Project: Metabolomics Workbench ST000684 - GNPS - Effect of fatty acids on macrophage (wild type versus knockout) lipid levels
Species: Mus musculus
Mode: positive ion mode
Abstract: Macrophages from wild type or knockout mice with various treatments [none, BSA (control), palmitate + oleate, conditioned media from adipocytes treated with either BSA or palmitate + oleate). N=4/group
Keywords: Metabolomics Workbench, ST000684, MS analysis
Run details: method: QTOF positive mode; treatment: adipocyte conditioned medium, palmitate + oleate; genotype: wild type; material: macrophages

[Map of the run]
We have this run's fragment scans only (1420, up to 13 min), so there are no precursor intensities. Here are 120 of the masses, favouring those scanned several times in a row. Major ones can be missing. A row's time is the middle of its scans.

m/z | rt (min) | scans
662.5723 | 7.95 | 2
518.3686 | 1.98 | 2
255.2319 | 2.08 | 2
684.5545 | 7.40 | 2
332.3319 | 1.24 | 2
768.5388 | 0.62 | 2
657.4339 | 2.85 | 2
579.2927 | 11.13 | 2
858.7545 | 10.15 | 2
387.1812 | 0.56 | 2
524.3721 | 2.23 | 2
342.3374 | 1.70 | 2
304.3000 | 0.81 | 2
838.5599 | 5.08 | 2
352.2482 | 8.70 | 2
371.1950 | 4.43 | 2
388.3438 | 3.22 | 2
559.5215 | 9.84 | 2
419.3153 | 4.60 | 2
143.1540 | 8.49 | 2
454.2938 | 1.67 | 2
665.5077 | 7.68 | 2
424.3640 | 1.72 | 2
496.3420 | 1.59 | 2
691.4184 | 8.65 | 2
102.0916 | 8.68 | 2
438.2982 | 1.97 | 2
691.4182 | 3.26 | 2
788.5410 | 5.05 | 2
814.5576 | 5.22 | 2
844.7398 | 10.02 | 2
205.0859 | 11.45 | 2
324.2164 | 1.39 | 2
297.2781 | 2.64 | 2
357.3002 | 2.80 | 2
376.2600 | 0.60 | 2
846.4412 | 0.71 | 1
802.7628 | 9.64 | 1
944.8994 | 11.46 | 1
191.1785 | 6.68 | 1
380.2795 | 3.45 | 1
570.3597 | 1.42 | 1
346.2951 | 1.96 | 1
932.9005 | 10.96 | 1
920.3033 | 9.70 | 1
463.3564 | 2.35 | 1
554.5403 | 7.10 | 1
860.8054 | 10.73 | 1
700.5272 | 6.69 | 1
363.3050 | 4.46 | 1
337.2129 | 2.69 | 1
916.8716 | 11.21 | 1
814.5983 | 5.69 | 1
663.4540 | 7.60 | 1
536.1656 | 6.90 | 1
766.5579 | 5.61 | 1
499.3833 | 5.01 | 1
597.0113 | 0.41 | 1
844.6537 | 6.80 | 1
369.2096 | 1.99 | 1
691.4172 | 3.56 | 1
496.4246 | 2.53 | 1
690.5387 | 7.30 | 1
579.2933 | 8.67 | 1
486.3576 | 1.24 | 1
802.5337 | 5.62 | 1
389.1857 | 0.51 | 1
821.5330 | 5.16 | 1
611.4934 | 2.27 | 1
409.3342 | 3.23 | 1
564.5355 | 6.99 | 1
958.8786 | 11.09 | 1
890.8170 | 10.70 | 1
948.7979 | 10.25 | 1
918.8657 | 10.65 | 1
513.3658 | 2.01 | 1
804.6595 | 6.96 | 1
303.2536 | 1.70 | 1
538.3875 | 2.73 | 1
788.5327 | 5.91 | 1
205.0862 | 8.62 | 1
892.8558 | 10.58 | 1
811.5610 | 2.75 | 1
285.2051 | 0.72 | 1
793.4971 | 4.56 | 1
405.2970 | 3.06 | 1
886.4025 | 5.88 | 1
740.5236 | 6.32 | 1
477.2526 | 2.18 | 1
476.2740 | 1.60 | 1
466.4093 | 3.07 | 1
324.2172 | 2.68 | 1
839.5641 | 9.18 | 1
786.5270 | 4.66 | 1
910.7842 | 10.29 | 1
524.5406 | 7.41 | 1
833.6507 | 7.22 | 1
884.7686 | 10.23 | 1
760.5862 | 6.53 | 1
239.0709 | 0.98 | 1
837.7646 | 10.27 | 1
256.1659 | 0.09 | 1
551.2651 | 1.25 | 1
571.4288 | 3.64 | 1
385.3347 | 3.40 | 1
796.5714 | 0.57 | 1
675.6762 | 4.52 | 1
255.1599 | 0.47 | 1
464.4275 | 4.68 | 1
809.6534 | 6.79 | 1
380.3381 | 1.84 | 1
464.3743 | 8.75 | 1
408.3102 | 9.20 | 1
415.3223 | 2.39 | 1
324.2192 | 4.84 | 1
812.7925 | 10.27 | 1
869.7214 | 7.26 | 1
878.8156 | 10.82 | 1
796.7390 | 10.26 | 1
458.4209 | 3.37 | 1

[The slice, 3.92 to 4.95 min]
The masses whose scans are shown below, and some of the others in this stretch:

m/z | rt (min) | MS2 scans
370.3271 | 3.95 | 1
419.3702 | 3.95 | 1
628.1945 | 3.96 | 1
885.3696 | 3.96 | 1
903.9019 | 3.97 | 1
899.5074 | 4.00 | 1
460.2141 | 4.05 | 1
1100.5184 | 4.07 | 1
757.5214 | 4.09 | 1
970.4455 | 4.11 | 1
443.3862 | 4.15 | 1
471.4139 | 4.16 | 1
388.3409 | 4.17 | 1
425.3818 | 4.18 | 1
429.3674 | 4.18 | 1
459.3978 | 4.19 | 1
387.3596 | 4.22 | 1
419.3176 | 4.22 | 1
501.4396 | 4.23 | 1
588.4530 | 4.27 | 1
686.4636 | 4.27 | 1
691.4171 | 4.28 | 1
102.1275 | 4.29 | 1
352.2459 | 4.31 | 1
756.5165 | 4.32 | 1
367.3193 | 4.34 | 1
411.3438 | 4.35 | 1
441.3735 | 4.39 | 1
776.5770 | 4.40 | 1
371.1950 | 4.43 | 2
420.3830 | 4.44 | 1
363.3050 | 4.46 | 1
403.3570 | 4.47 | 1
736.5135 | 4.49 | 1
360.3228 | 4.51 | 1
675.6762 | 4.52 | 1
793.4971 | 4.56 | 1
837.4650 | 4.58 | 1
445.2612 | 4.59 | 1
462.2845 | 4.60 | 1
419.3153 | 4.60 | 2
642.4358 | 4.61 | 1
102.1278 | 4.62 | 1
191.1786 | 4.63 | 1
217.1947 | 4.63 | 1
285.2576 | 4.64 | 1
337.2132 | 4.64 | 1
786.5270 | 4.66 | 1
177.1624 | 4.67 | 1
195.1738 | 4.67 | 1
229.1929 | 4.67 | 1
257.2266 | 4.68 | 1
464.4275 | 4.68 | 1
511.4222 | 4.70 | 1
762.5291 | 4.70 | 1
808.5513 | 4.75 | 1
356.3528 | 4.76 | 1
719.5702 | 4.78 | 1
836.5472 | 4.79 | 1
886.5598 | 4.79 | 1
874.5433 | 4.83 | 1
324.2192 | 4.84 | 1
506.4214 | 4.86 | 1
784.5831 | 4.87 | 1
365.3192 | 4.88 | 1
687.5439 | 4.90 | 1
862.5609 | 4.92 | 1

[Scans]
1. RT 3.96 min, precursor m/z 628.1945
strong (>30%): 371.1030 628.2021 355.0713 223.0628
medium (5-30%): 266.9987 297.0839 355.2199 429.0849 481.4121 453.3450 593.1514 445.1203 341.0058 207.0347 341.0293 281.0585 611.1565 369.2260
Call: Reads as siloxane background ion. Estimated probability 0.95.

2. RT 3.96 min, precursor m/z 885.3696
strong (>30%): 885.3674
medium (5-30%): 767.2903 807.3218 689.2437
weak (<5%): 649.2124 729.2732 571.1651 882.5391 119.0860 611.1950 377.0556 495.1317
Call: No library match. No formula scored well. Mass differences fit C6H6 to 807.3218. Fragments with one fitting formula: 119.0860 C9H11+.

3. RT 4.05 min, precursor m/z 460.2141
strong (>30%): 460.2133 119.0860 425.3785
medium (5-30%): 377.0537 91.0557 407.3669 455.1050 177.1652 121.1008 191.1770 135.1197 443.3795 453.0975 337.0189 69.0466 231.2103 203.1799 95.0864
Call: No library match. No formula scored well. Fragments with one fitting formula: 121.1008 C9H13+, 119.0860 C9H11+, 95.0864 C7H11+.

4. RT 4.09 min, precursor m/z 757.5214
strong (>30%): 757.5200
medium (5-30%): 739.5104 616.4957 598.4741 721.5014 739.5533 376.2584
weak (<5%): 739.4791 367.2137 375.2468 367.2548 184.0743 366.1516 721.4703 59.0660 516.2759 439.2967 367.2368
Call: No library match. No formula scored well. Mass differences fit H2O to 739.5104, 2 H2O to 721.5014.

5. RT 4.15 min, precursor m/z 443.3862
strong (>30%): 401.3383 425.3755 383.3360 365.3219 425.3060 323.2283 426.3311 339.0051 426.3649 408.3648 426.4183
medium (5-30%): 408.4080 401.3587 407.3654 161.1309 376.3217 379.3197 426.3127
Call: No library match. No formula scored well. Mass differences fit H2O to 425.3755, 2 H2O to 407.3654, C3H6 to 401.3383.

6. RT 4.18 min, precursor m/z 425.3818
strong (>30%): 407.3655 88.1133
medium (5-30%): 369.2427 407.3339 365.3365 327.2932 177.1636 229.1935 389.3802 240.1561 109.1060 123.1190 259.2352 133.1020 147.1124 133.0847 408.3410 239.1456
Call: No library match. No formula scored well. Fragments with one fitting formula: 147.1124 C6H15N2O2+, 133.1020 C10H13+.

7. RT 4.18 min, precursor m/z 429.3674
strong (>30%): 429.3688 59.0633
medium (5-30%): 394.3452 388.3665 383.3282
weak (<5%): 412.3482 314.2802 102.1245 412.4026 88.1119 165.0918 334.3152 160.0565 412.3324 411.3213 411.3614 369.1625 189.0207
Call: Best ion formula, uncertain: C24H49N2O4+. Another ion of the same compound would help confirm this.

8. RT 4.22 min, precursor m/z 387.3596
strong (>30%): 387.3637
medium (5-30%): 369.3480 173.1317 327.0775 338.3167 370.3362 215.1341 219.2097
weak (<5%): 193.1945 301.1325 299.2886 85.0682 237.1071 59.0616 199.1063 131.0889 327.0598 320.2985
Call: Best ion formula, uncertain: C27H47O+. A better scan would help confirm this.

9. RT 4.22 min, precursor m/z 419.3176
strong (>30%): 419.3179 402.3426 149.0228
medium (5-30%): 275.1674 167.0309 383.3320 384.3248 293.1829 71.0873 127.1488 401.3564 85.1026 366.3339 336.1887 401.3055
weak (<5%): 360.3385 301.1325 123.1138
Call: The ion is C26H43O4+. A better scan would help confirm this.

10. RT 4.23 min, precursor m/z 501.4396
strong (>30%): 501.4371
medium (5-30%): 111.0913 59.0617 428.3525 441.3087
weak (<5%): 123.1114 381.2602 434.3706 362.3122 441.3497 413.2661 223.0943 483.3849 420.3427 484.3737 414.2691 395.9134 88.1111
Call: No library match. No formula scored well. Fragments with one fitting formula: 111.0913 C6H11N2+, 88.1111 C5H14N+.

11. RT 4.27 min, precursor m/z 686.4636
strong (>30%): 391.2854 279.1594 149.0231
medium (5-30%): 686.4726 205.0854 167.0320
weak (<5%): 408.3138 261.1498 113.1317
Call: Best ion formula, uncertain: C40H64NO8+. Another ion of the same compound would help confirm this. Estimated probability 0.82.
Peaks:
- 149.0231 C8H5O3+
- 205.0854 C12H13O3+
- 279.1594 C16H23O4+
- 391.2854 C24H39O4+

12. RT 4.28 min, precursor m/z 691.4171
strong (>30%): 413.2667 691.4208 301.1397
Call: Best ion formula, uncertain: C40H60NaO8+. Estimated probability 0.84.
Peaks:
- 301.1397 C16H22NaO4+
- 691.4208 precursor

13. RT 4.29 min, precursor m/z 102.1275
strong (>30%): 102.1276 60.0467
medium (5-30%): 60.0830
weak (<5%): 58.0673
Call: Best ion formula, uncertain: C6H16N+.

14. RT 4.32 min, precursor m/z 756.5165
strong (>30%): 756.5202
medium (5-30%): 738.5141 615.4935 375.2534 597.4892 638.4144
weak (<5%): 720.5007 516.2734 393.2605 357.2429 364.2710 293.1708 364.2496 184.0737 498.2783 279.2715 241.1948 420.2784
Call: The ion is C41H75NO9P+. A better scan would help confirm this.

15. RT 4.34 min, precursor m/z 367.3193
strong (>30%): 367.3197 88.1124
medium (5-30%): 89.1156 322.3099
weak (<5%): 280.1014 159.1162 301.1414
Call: Best ion formula, uncertain: C21H44NaO3+. Another ion of the same compound would help confirm this.

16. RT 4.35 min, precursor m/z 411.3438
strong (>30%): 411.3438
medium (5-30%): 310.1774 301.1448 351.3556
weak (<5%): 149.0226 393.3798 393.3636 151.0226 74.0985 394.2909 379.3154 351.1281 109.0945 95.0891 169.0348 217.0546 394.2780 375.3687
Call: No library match. No formula scored well. Mass differences fit HCl to 375.3687.

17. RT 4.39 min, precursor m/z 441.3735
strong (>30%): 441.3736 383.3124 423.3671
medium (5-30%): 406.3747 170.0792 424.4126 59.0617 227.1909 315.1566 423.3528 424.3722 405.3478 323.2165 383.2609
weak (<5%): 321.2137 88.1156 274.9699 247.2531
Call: Best ion formula, uncertain: C30H49O2+.

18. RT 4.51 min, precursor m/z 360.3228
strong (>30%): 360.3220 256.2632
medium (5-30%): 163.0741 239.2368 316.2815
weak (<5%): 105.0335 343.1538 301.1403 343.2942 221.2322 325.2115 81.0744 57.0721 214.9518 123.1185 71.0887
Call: Lipid FA 22:1 amide (C22H43NO, [M+Na]+); chains and positions are not fixed. Another ion of the same compound would help confirm this. Estimated probability 0.93.
Peaks:
- 239.2368 C16H31O+
- 256.2632 C16H34NO+
- 360.3220 precursor

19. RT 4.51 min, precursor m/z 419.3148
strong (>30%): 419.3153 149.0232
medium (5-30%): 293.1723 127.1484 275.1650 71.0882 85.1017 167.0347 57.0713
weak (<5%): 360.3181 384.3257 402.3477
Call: [M+H]+ of C26H42O4; probably Diisononyl phthalate, CC(C)CCCCCCOC(=O)c1ccccc1C(=O)OCCCCCCC(C)C or a near isomer. Estimated probability 0.76.
Peaks:
- 85.1017 C6H13+
- 127.1484 C9H19+
- 149.0232 C8H5O3+
- 167.0347 C8H7O4+
- 275.1650 C17H23O3+
- 419.3153 precursor

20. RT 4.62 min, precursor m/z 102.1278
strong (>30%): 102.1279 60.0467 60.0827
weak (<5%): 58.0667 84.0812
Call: Best ion formula, uncertain: C6H16N+.

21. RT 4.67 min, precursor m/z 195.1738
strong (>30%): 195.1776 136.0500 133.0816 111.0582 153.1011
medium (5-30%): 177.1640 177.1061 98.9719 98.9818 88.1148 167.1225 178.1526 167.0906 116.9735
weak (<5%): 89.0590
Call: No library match. No formula scored well. Mass differences fit H2O to 177.1640.

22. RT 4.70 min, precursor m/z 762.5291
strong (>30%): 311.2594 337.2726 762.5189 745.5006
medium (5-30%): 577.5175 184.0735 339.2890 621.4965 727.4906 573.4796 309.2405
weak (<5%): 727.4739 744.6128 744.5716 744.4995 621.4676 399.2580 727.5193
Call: Best ion formula, uncertain: C40H77NO10P+.
Peaks:
- 184.0735 C5H15NO4P+
- 309.2405 C19H33O3+
- 311.2594 C19H35O3+
- 337.2726 C21H37O3+
- 339.2890 C21H39O3+
- 577.5175 C37H69O4+
- 727.4906 C40H72O9P+ loss of H2O + NH3
- 745.5006 C40H74O10P+ loss of NH3
- 762.5189 precursor

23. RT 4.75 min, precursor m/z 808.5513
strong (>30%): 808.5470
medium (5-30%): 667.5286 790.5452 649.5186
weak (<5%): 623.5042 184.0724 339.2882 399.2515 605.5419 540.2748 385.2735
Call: Best ion formula, uncertain: C45H79NO9P+. Estimated probability 0.79.
Peaks:
- 184.0724 C5H15NO4P+
- 339.2882 C21H39O3+
- 667.5286 C43H71O5+
- 808.5470 precursor

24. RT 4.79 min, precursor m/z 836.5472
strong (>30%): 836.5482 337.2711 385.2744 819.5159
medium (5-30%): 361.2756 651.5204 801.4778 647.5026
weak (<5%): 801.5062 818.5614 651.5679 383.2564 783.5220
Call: The ion is C46H79NO10P+. Estimated probability 0.99.
Peaks:
- 385.2744 C25H37O3+
- 651.5204 C39H71O7+
- 801.5062 C46H74O9P+ loss of H2O + NH3
- 819.5159 C46H76O10P+ loss of NH3
- 836.5482 precursor

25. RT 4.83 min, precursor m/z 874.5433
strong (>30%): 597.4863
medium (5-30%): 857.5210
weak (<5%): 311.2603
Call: PI 36:5, C45H77O13P, [M+NH4]+; phosphatidylinositol by its class-specific fragments. Sum composition; the individual chains are not resolved.
Peaks:
- 857.5210 C45H78O13P+ loss of NH3

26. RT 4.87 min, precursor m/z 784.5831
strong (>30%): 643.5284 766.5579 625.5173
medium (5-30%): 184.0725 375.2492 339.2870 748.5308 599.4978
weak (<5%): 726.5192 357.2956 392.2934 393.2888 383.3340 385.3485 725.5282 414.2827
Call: C44H83NO8P+; most likely C44H82NO8P as [M+H]+. No structure assigned. Estimated probability 0.73.
Peaks:
- 184.0725 C5H15NO4P+
- 643.5284 C41H71O5+

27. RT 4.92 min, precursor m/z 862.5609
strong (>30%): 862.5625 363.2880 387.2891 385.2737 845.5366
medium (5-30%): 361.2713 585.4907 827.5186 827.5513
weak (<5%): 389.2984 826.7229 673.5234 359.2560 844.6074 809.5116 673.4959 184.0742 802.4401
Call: The ion is C48H81NO10P+. Estimated probability 0.98. Class: Glycerophospholipids.
Peaks:
- 359.2560 C23H35O3+
- 361.2713 C23H37O3+
- 363.2880 C23H39O3+
- 385.2737 C25H37O3+
- 387.2891 C25H39O3+
- 809.5116 C48H74O8P+ loss of 2 H2O + NH3
- 827.5186 C48H76O9P+ loss of H2O + NH3
- 845.5366 C48H78O10P+ loss of NH3
- 862.5625 precursor

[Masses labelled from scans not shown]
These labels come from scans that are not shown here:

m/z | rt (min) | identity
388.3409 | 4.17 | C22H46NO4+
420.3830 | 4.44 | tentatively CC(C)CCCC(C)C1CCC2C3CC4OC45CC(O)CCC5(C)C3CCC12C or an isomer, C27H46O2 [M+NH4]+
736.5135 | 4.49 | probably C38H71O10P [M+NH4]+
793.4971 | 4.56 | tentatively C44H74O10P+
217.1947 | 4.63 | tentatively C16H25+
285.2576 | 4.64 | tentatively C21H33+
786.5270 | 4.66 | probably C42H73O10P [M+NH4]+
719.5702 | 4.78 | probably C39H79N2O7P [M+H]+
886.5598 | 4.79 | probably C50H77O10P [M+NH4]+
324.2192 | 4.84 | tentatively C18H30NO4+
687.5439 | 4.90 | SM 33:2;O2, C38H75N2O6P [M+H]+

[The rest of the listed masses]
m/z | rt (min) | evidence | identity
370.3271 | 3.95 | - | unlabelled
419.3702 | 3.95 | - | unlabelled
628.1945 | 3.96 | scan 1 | probably a siloxane background ion
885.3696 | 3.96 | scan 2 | unlabelled
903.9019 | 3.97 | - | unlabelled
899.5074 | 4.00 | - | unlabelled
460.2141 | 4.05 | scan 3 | unlabelled
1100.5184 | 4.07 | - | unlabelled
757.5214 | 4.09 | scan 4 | unlabelled
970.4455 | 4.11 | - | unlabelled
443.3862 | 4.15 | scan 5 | unlabelled
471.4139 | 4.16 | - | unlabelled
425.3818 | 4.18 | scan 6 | unlabelled
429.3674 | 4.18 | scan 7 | tentatively C24H49N2O4+
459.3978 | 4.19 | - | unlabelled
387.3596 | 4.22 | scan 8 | tentatively C27H47O+
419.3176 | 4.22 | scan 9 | probably C26H43O4+
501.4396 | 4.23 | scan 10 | unlabelled
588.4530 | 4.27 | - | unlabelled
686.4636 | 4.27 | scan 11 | tentatively C40H64NO8+
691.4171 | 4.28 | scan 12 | tentatively C40H60NaO8+
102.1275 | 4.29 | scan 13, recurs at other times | tentatively C6H16N+ (perhaps background, or a peak's tail)
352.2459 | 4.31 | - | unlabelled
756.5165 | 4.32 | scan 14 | probably C41H75NO9P+
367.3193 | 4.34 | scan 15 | tentatively C21H44NaO3+
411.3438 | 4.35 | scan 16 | unlabelled
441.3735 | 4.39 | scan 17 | tentatively C30H49O2+
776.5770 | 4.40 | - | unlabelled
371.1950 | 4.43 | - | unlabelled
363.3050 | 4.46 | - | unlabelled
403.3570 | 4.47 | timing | probably [M+H]+ of the molecule that gives 420.3830 (C27H46O2)
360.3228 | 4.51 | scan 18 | likely FA 22:1 amide, C22H43NO [M+Na]+, usually a lab contaminant
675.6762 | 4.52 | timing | probably [2M+H]+ of the molecule that gives 360.3228 (likely FA 22:1 amide), usually a lab contaminant
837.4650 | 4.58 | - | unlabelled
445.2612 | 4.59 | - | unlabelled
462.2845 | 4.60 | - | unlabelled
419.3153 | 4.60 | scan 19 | likely Diisononyl phthalate or an isomer, C26H42O4 [M+H]+, usually a lab contaminant
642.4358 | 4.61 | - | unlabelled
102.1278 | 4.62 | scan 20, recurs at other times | tentatively C6H16N+ (perhaps background, or a peak's tail)
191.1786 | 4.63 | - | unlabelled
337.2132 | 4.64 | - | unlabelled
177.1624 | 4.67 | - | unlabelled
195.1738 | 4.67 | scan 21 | unlabelled
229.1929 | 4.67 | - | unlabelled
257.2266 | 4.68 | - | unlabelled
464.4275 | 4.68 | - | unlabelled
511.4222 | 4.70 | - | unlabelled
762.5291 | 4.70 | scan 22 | tentatively C40H77NO10P+
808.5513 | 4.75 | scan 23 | tentatively C45H79NO9P+
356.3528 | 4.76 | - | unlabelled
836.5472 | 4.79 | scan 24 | C46H79NO10P+
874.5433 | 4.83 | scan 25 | PI 36:5, C45H77O13P [M+NH4]+
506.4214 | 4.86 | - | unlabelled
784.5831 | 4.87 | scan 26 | probably C44H82NO8P [M+H]+
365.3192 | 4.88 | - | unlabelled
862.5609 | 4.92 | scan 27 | C48H81NO10P+

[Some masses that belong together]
- At 4.44 min, 2 masses probably come from one molecule, tentatively CC(C)CCCC(C)C1CCC2C3CC4OC45CC(O)CCC5(C)C3CCC12C or an isomer (C27H46O2): 420.3830 [M+NH4]+ and 403.3570 [M+H]+.
- At 4.51 min, 2 masses probably come from one molecule, likely FA 22:1 amide (C22H43NO), usually a lab contaminant: 360.3228 [M+Na]+ and 675.6762 [2M+H]+.